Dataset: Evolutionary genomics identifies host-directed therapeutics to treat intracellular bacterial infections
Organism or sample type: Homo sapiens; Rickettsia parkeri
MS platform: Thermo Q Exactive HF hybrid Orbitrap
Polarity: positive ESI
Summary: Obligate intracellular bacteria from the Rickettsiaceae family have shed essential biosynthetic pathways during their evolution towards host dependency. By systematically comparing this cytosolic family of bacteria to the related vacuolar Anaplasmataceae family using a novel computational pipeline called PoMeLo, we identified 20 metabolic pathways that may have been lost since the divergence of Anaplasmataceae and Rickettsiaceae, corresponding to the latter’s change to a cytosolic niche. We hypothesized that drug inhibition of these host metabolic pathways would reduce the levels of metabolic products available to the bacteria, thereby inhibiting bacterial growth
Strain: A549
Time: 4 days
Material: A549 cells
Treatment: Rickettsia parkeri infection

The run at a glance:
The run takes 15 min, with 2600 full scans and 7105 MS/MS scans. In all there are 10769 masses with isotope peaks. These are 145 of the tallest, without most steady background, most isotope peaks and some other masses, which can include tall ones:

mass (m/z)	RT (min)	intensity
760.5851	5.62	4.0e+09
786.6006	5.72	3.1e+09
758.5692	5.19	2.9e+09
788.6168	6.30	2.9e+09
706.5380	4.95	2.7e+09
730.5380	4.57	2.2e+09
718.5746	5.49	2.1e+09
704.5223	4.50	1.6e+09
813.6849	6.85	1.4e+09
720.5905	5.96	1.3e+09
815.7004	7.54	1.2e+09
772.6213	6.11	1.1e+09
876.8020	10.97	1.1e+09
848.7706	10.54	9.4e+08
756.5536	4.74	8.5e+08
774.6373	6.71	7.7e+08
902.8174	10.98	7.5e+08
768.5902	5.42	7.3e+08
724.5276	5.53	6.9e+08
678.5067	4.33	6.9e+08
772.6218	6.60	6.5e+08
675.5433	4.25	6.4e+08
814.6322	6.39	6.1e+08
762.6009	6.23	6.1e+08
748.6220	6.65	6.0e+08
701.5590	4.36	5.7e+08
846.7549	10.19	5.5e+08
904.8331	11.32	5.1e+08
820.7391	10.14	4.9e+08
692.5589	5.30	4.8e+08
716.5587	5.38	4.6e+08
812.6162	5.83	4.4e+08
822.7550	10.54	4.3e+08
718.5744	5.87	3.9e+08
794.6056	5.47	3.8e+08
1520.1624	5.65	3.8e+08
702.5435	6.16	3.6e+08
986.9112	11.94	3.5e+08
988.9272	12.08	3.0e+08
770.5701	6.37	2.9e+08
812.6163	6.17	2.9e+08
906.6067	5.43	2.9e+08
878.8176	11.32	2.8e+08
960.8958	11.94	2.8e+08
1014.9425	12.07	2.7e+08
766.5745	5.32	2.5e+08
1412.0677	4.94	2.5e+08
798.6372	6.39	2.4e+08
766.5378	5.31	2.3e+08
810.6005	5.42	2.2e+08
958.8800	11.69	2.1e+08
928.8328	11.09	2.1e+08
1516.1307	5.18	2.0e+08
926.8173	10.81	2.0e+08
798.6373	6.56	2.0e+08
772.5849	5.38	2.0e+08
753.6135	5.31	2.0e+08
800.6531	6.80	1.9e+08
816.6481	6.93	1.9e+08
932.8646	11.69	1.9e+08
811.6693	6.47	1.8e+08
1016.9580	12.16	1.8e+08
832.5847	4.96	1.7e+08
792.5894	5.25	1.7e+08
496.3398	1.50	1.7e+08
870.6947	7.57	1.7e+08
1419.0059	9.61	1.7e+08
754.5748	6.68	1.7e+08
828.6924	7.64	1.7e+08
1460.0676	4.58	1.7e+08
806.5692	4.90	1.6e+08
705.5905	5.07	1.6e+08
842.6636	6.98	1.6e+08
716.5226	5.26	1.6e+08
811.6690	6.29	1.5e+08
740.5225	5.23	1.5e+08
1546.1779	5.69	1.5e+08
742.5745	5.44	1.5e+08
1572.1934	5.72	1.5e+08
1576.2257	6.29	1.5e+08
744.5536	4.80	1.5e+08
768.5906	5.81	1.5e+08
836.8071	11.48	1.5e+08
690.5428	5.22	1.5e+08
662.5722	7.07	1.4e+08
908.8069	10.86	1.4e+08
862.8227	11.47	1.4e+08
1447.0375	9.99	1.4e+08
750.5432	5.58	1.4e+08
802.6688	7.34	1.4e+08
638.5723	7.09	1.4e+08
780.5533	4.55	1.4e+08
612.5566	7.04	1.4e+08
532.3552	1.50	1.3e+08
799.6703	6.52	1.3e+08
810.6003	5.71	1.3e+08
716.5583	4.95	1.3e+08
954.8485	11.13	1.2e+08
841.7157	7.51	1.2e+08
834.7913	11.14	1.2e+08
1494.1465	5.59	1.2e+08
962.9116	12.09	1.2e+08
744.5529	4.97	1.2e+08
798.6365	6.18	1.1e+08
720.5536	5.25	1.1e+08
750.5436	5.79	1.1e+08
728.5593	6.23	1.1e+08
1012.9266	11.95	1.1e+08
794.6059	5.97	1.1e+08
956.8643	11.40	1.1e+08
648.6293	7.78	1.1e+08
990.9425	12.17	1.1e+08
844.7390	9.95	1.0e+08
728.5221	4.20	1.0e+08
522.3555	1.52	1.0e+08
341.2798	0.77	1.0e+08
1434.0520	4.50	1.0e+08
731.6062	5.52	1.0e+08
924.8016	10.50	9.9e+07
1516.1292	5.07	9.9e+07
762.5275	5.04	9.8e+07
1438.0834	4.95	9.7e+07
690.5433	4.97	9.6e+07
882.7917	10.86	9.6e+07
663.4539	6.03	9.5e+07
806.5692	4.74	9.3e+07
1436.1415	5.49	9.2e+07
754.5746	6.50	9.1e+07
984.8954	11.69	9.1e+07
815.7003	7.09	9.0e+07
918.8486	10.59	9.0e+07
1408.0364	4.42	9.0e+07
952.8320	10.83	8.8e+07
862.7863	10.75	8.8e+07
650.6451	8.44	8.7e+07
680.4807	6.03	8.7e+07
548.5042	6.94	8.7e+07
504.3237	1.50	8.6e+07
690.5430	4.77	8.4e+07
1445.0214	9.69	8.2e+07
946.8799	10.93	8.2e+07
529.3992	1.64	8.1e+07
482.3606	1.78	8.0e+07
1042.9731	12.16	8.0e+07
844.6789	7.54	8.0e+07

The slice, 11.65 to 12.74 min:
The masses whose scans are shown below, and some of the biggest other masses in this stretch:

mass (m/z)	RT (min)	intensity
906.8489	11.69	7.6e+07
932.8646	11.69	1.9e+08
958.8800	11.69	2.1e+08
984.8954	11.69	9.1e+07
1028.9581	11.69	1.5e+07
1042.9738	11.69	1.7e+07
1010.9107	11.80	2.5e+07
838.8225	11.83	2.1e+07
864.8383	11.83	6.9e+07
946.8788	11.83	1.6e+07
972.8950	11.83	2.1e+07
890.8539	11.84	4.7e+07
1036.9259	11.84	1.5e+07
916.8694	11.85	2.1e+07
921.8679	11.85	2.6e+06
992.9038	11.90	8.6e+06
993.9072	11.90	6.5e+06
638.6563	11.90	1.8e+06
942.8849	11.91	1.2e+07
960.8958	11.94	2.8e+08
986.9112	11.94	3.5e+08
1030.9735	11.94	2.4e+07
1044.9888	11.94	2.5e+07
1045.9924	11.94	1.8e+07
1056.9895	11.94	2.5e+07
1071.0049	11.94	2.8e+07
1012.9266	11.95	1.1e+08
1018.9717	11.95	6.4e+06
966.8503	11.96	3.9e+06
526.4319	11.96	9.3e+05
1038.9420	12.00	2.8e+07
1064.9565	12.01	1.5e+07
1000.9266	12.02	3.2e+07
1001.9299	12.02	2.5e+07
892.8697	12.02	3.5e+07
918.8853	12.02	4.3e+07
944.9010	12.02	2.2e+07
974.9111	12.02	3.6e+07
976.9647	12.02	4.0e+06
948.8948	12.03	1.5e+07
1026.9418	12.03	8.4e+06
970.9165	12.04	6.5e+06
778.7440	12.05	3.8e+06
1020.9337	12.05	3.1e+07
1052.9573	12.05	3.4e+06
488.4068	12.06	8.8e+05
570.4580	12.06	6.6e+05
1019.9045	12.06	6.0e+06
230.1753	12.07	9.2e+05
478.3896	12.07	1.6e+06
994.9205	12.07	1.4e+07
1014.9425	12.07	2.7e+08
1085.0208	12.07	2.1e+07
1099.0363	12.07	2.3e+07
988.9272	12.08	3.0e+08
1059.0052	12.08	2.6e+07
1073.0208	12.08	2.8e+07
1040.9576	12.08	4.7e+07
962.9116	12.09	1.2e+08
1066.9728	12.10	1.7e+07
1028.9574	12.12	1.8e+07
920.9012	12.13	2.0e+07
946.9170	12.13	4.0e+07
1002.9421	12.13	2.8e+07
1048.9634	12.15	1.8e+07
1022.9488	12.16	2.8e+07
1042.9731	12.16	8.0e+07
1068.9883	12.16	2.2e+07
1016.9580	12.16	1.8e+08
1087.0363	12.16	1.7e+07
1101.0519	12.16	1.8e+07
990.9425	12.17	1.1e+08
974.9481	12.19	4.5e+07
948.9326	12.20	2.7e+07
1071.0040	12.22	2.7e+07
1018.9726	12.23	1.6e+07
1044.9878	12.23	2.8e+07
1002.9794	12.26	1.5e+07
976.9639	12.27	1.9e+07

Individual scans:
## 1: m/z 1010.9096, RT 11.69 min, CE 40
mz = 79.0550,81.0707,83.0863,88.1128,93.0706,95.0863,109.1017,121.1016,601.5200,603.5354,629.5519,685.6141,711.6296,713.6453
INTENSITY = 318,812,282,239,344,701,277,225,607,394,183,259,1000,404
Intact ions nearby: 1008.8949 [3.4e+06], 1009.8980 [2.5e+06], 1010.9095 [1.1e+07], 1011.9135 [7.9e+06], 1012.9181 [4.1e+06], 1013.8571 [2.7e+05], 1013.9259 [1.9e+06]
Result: Ion formula C65H120NO6+; adduct and structure open.
Peaks:
121.1016 C9H13+
109.1017 C8H13+
95.0863 C7H11+
93.0706 C7H9+
83.0863 C6H11+
81.0707 C6H9+
79.0550 C6H7+

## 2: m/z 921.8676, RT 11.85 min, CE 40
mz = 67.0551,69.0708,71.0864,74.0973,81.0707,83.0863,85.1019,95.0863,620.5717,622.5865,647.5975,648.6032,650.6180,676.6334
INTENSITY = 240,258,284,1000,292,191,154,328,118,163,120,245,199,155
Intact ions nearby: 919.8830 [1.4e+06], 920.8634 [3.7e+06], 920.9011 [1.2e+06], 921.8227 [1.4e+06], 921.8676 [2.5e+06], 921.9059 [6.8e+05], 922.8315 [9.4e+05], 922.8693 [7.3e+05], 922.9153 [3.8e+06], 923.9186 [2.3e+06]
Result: Ion formula C58H114NO6+; adduct and structure open. Likely class: Glycerolipids. What was isolated is the M+1 isotope of that ion.

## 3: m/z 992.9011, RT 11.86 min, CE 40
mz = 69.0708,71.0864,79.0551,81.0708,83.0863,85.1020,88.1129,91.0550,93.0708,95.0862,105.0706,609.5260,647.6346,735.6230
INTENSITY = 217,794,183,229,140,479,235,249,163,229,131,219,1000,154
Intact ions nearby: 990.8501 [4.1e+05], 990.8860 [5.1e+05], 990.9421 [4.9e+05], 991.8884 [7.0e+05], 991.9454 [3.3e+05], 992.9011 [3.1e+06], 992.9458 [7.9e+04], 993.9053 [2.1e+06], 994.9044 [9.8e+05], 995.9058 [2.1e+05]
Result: Best ion formula, uncertain: C65H118NO5+.
Peaks:
735.6230 C48H81NO4+•
609.5260 C41H69O3+
105.0706 C8H9+
95.0862 C7H11+
93.0708 C7H9+
91.0550 C7H7+
85.1020 C6H13+
83.0863 C6H11+
81.0708 C6H9+
79.0551 C6H7+
71.0864 C5H11+
69.0708 C5H9+

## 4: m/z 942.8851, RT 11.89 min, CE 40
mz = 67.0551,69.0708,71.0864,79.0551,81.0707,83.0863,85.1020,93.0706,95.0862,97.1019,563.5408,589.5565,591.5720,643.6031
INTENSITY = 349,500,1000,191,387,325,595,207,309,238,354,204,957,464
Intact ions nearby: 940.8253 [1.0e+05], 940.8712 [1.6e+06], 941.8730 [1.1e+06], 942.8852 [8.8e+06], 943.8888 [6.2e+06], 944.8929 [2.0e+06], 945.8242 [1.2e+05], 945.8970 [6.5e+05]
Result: Ion C61H116NO5+, likely [M+NH4]+ of C61H112O5; structure open.
Peaks:
97.1019 C7H13+
95.0862 C7H11+
93.0706 C7H9+
85.1020 C6H13+
83.0863 C6H11+
81.0707 C6H9+
79.0551 C6H7+
71.0864 C5H11+
69.0708 C5H9+
67.0551 C5H7+

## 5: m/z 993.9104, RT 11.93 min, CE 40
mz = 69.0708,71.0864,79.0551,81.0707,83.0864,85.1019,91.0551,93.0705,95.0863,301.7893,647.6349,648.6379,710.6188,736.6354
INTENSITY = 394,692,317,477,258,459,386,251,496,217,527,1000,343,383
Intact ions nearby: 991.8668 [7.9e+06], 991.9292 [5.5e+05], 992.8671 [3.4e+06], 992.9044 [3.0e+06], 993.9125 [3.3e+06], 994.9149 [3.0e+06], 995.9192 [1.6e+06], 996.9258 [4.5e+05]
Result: Low-mass fragments fit 95.0863 C7H11+, 93.0705 C7H9+, 91.0551 C7H7+, 85.1019 C6H13+, 83.0864 C6H11+, 81.0707 C6H9+, 79.0551 C6H7+, 71.0864 C5H11+, 69.0708 C5H9+. Often a marker: 91.0551 (benzyl or tropylium); isomers are possible. No formula scored well. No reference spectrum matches.

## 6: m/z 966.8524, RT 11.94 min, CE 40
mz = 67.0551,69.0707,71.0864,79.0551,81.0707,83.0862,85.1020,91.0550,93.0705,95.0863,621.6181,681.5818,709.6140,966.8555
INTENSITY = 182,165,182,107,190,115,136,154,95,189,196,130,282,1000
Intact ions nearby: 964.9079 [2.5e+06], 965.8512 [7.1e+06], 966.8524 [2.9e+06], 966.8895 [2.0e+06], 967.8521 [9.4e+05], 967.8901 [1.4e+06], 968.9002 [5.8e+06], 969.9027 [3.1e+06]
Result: Best ion formula, uncertain: C61H114NaO6+.

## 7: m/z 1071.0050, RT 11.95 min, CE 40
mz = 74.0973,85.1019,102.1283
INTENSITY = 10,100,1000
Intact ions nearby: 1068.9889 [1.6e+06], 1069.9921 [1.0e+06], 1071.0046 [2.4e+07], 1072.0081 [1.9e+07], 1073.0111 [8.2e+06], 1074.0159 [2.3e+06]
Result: Best ion formula, uncertain: C69H132NO6+.
Peaks:
85.1019 C6H13+

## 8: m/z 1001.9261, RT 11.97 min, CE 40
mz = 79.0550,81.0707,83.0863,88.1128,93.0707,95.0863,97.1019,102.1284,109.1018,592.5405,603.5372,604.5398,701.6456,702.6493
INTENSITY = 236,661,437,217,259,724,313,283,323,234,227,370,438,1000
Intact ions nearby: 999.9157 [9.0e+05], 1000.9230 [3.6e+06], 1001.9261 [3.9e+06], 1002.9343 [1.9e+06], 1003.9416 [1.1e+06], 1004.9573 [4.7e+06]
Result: Best ion formula, uncertain: C63H121N2O6+. Another ion of the same compound would help confirm this.
Peaks:
701.6456 C41H85N2O6+
603.5372 C39H71O4+
109.1018 C8H13+
102.1284 C6H16N+
97.1019 C7H13+
95.0863 C7H11+
93.0707 C7H9+
88.1128 C5H14N+
83.0863 C6H11+
81.0707 C6H9+
79.0550 C6H7+

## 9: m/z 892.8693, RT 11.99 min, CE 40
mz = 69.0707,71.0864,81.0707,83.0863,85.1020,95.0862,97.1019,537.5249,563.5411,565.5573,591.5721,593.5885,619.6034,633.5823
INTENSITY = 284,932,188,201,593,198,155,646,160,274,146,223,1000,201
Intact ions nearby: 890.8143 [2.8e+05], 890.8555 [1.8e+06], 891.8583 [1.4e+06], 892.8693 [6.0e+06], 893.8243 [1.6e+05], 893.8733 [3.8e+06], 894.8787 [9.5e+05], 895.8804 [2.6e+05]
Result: Ion formula C57H114NO5+; adduct and structure open.
Peaks:
565.5573 C37H73O3+
97.1019 C7H13+
95.0862 C7H11+
85.1020 C6H13+
83.0863 C6H11+
81.0707 C6H9+
71.0864 C5H11+
69.0707 C5H9+

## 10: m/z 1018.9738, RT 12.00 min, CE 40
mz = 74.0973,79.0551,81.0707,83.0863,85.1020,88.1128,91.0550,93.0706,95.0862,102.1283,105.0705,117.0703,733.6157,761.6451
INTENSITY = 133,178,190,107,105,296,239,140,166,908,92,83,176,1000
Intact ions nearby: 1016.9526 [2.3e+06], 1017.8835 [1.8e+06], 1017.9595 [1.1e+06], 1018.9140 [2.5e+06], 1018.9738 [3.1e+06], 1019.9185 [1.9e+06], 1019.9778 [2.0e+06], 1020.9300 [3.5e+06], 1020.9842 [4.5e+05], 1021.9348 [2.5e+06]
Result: Best ion formula, uncertain: C65H128NO6+.
Peaks:
117.0703 C9H9+
105.0705 C8H9+
95.0862 C7H11+
93.0706 C7H9+
91.0550 C7H7+
85.1020 C6H13+
83.0863 C6H11+
81.0707 C6H9+
79.0551 C6H7+

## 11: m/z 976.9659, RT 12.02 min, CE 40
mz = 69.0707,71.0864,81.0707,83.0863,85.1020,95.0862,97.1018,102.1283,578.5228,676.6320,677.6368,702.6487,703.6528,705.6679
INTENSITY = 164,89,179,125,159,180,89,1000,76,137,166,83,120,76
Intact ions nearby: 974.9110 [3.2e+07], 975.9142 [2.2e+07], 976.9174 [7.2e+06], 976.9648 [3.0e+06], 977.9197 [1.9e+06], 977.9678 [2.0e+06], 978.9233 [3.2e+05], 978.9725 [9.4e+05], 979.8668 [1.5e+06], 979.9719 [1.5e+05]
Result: Low-mass fragments fit 102.1283 C6H16N+, 97.1018 C7H13+, 95.0862 C7H11+, 85.1020 C6H13+, 83.0863 C6H11+, 81.0707 C6H9+, 71.0864 C5H11+, 69.0707 C5H9+. No formula scored well. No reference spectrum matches. The spectrum may be mixed.

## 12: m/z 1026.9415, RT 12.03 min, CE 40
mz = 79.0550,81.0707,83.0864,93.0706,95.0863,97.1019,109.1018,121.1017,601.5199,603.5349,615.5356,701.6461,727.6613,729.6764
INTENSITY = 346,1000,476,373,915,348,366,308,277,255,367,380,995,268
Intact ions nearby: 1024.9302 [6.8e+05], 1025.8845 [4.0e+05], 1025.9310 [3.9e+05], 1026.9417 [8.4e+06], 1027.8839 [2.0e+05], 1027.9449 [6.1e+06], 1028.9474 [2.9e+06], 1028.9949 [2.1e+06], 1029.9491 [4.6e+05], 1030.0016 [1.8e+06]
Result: Best ion formula, uncertain: C66H124NO6+.
Peaks:
121.1017 C9H13+
109.1018 C8H13+
97.1019 C7H13+
95.0863 C7H11+
93.0706 C7H9+
83.0864 C6H11+
81.0707 C6H9+
79.0550 C6H7+

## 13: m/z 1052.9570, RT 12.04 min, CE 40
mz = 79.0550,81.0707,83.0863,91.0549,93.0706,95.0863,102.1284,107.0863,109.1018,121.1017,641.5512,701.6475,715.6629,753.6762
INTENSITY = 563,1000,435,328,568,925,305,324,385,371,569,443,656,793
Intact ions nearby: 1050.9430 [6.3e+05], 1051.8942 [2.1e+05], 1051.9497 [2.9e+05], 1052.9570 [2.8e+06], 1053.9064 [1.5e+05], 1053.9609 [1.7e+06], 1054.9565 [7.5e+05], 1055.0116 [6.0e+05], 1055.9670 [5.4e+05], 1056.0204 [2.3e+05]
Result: Best ion formula, uncertain: C68H126NO6+.
Peaks:
715.6629 C47H87O4+
701.6475 C46H85O4+
121.1017 C9H13+
109.1018 C8H13+
107.0863 C8H11+
95.0863 C7H11+
93.0706 C7H9+
91.0549 C7H7+
83.0863 C6H11+
81.0707 C6H9+
79.0550 C6H7+

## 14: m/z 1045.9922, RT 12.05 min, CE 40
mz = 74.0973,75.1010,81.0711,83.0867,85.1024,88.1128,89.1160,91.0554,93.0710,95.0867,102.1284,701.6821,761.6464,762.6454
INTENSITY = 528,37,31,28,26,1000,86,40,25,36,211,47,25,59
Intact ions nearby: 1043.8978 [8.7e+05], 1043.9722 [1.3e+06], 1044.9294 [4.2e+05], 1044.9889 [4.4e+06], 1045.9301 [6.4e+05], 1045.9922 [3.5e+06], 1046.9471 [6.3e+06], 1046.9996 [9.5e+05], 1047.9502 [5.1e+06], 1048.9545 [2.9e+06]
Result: Best ion formula, uncertain: C67H130NO6+. What was isolated is the M+1 isotope of that ion.

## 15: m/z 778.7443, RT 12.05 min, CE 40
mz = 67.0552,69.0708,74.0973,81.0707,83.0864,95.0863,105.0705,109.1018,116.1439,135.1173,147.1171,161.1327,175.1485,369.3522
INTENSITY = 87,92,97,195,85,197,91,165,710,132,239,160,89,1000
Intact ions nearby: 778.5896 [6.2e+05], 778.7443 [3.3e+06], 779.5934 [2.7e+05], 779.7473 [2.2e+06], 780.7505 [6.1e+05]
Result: Ion formula C53H96NO2+; adduct and structure open.
Peaks:
175.1485 C13H19+
161.1327 C12H17+
147.1171 C11H15+
135.1173 C10H15+
109.1018 C8H13+
105.0705 C8H9+
95.0863 C7H11+
83.0864 C6H11+
81.0707 C6H9+
69.0708 C5H9+
67.0552 C5H7+

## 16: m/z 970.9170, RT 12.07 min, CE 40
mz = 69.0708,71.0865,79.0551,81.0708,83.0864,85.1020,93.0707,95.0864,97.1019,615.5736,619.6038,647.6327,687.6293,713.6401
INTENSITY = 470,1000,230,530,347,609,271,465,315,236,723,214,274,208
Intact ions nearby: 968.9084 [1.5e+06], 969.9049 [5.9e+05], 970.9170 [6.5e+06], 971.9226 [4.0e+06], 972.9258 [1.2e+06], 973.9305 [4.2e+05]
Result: Best ion formula, uncertain: C63H120NO5+. Another ion of the same compound would help confirm this.
Peaks:
615.5736 C41H75O3+
97.1019 C7H13+
95.0864 C7H11+
93.0707 C7H9+
85.1020 C6H13+
83.0864 C6H11+
81.0708 C6H9+
79.0551 C6H7+
71.0865 C5H11+
69.0708 C5H9+

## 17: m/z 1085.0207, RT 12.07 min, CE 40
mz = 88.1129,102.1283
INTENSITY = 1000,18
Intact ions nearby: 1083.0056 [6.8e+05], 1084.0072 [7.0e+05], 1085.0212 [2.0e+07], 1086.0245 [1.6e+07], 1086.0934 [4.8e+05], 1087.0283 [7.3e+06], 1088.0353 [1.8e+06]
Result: Best ion formula, uncertain: C70H134NO6+.

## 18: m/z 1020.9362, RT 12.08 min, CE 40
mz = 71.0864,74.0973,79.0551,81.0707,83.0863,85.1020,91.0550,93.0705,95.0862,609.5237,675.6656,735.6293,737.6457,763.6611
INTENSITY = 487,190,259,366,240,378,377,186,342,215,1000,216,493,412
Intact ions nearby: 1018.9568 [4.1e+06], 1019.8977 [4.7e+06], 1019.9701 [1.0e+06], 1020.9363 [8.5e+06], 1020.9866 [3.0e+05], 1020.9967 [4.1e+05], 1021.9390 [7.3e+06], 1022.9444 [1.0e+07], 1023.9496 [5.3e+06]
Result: Best ion formula, uncertain: C67H122NO5+. Another ion of the same compound would help confirm this.
Peaks:
95.0862 C7H11+
93.0705 C7H9+
91.0550 C7H7+
85.1020 C6H13+
83.0863 C6H11+
81.0707 C6H9+
79.0551 C6H7+
74.0973 C4H12N+
71.0864 C5H11+

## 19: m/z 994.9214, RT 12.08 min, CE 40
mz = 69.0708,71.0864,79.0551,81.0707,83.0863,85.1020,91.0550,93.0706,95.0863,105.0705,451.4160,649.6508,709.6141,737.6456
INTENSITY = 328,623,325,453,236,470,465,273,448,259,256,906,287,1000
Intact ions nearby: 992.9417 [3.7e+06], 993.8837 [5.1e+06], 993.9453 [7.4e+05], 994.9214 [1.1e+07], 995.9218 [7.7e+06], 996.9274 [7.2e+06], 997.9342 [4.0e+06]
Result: Low-mass fragments fit 105.0705 C8H9+, 95.0863 C7H11+, 93.0706 C7H9+, 91.0550 C7H7+, 85.1020 C6H13+, 83.0863 C6H11+, 81.0707 C6H9+, 79.0551 C6H7+, 71.0864 C5H11+, 69.0708 C5H9+. Often a marker: 91.0550 (benzyl or tropylium); isomers are possible. No formula scored well. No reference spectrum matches.

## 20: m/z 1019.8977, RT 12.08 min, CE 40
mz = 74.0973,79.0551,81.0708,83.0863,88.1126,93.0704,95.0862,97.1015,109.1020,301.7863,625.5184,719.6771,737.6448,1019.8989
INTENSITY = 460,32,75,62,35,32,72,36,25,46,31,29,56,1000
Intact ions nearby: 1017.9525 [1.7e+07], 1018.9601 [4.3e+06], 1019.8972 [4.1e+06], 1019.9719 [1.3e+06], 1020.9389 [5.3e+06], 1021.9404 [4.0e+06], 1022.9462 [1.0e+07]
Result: Low-mass fragments fit 109.1020 C8H13+, 97.1015 C7H13+, 95.0862 C7H11+, 93.0704 C7H9+, 88.1126 C5H14N+, 83.0863 C6H11+, 81.0708 C6H9+, 79.0551 C6H7+, 74.0973 C4H12N+. No formula scored well. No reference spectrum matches.

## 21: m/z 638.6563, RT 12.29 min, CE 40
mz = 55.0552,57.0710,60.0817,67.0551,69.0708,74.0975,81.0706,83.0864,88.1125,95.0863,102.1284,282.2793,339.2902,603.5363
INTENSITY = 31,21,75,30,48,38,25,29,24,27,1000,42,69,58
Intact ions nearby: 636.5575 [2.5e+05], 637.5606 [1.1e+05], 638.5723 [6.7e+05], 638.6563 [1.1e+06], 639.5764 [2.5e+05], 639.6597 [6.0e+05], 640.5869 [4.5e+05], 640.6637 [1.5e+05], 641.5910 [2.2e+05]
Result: Low-mass fragments fit 102.1284 C6H16N+. Ranked ion formulas (unconfirmed): C40H84N3O2+ 0.21. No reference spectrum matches.

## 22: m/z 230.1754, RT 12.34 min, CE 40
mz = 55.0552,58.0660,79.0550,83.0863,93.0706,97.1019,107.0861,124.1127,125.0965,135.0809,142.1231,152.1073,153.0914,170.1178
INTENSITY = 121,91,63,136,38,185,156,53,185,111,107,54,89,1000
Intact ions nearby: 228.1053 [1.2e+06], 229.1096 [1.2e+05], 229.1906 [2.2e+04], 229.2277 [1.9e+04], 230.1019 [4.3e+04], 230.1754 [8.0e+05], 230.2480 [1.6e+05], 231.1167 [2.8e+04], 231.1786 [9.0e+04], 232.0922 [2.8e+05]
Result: Ion C12H24NO3+, likely [M+H]+ of C12H23NO3; structure open.
Peaks:
170.1178 C9H16NO2+ (C3H8O lost)
153.0914 C9H13O2+
152.1073 C9H14NO+
142.1231 C8H16NO+ (C4H8O2 lost)
135.0809 C9H11O+
125.0965 C8H13O+
124.1127 C8H14N+
107.0861 C8H11+
97.1019 C7H13+
83.0863 C6H11+
79.0550 C6H7+
58.0660 C3H8N+
55.0552 C4H7+

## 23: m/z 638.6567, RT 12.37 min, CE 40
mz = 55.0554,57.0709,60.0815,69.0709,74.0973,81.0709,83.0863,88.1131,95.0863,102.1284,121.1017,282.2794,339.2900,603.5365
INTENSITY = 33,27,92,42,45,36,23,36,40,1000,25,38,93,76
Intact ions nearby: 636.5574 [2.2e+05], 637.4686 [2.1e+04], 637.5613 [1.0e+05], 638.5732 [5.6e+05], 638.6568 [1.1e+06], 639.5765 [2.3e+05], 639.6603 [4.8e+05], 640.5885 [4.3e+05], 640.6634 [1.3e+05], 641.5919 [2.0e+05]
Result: Low-mass fragments fit 102.1284 C6H16N+, 60.0815 C3H10N+. Ranked ion formulas (unconfirmed): C40H84N3O2+ 0.37. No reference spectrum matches.

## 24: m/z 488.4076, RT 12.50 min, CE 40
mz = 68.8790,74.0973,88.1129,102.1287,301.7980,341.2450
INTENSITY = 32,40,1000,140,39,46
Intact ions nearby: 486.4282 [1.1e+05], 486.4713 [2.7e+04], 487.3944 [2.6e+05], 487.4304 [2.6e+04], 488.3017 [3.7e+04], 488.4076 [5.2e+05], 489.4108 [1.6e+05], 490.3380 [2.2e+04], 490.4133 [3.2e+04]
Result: Low-mass fragments fit 102.1287 C6H16N+, 88.1129 C5H14N+. No formula scored well. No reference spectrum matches.

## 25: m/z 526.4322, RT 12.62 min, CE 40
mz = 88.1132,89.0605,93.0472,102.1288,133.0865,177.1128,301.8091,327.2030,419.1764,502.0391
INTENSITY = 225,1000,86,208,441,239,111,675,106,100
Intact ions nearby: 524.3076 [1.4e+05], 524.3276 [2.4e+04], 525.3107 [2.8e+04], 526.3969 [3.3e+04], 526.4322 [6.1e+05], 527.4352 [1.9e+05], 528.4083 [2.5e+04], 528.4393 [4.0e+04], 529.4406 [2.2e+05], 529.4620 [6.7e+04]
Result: Ion formula C27H60NO8+; adduct and structure open.
Peaks:
327.2030 C14H31O8+

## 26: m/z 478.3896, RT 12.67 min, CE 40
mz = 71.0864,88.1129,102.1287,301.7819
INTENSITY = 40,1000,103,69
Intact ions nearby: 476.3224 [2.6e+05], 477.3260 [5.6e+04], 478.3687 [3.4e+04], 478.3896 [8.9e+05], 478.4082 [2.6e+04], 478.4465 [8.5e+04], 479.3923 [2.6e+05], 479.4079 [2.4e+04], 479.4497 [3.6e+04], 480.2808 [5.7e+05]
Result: Best ion formula, uncertain: C29H52NO4+.
Peaks:
102.1287 C6H16N+
88.1129 C5H14N+

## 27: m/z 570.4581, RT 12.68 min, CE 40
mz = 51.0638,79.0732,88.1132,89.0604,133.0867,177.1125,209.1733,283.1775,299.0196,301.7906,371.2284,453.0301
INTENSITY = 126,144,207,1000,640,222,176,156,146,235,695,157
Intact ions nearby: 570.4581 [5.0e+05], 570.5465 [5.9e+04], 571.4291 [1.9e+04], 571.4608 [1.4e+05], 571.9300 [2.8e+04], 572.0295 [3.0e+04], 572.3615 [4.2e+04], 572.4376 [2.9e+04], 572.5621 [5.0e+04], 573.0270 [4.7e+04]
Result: Ion formula C29H64NO9+; adduct and structure open.
Peaks:
283.1775 C12H27O7+
177.1125 C8H17O4+
133.0867 C6H13O3+
89.0604 C4H9O2+

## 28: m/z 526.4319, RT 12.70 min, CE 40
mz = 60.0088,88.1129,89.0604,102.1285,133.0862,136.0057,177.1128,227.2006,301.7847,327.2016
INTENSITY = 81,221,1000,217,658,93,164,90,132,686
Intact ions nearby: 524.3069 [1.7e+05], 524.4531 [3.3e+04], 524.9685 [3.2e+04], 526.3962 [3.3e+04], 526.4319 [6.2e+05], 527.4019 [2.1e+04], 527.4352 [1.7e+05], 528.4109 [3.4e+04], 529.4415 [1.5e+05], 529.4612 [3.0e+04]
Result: Ion formula C27H60NO8+; adduct and structure open.

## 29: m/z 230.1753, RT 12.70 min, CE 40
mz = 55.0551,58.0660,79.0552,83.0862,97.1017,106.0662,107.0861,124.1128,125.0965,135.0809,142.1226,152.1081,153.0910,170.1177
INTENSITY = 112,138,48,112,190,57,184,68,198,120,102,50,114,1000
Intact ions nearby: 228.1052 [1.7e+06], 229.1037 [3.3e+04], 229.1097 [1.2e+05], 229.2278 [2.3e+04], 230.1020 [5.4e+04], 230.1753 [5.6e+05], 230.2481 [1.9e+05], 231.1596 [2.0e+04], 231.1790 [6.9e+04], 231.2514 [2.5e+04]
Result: Ion C12H24NO3+, likely [M+H]+ of C12H23NO3; structure open.
Peaks:
170.1177 C9H16NO2+ (C3H8O lost)
153.0910 C9H13O2+
152.1081 C9H14NO+
142.1226 C8H16NO+ (C4H8O2 lost)
135.0809 C9H11O+
125.0965 C8H13O+
124.1128 C8H14N+
107.0861 C8H11+
106.0662 C7H8N+
97.1017 C7H13+
83.0862 C6H11+
79.0552 C6H7+
58.0660 C3H8N+
55.0551 C4H7+

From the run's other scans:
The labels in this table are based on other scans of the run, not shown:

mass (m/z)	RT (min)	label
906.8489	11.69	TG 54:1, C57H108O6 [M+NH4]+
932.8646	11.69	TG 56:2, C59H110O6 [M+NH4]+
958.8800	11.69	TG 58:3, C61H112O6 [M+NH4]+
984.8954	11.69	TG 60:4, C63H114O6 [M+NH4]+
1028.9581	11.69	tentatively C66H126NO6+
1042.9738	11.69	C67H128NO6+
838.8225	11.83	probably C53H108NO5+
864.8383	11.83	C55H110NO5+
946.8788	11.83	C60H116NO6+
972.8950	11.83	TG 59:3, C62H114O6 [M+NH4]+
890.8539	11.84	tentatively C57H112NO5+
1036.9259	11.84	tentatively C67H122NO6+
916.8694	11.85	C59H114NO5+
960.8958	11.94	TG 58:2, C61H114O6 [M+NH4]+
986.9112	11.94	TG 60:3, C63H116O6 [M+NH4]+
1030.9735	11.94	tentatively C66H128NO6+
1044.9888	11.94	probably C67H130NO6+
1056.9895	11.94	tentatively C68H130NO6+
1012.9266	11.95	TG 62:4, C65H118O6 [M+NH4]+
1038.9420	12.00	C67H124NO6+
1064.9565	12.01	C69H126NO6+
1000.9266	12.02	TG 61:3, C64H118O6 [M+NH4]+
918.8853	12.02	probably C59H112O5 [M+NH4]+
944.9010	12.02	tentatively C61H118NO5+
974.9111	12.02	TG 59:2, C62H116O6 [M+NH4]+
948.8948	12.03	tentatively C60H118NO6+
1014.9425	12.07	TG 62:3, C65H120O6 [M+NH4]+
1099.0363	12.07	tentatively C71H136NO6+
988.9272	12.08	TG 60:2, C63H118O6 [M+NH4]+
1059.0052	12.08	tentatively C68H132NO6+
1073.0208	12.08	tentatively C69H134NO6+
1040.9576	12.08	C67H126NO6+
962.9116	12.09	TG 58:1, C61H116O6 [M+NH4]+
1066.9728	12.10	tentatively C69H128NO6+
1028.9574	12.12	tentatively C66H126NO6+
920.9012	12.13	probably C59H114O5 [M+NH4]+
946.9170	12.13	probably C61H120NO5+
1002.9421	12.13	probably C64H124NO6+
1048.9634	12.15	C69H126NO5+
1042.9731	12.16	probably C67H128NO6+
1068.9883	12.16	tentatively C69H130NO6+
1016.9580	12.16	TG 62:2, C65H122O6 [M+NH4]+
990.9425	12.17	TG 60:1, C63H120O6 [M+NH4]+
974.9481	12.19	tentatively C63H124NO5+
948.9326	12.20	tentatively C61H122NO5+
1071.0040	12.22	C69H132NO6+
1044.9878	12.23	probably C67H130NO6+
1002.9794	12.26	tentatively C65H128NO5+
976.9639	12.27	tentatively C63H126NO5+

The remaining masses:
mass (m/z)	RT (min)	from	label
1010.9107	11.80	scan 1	C65H120NO6+
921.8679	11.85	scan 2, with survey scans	probably an isotope peak of 920.8595
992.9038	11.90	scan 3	tentatively C65H118NO5+
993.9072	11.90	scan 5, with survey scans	probably an isotope peak of 992.9038
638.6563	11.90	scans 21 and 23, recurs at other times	unknown (perhaps background, or a peak's tail)
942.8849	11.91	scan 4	probably C61H112O5 [M+NH4]+
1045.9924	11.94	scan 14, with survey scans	probably an isotope peak of 1044.9888
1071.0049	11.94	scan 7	tentatively C69H132NO6+
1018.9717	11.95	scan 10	tentatively C65H128NO6+
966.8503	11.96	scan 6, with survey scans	probably an isotope peak of 965.8514
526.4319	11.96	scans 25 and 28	C27H60NO8+
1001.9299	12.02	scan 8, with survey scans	probably an isotope peak of 1000.9266, and not the ion that its scan alone suggests
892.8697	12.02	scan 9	C57H114NO5+
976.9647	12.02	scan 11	unknown
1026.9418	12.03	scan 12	tentatively C66H124NO6+
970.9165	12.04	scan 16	tentatively C63H120NO5+
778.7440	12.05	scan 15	C53H96NO2+
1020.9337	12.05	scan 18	tentatively C67H122NO5+
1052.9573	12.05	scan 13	tentatively C68H126NO6+
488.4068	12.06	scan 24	unknown
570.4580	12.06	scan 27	C29H64NO9+
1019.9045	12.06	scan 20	unknown
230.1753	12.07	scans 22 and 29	probably C12H23NO3 [M+H]+
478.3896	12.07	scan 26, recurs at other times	tentatively C29H52NO4+ (perhaps background, or a peak's tail)
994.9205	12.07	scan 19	unknown
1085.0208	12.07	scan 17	tentatively C70H134NO6+
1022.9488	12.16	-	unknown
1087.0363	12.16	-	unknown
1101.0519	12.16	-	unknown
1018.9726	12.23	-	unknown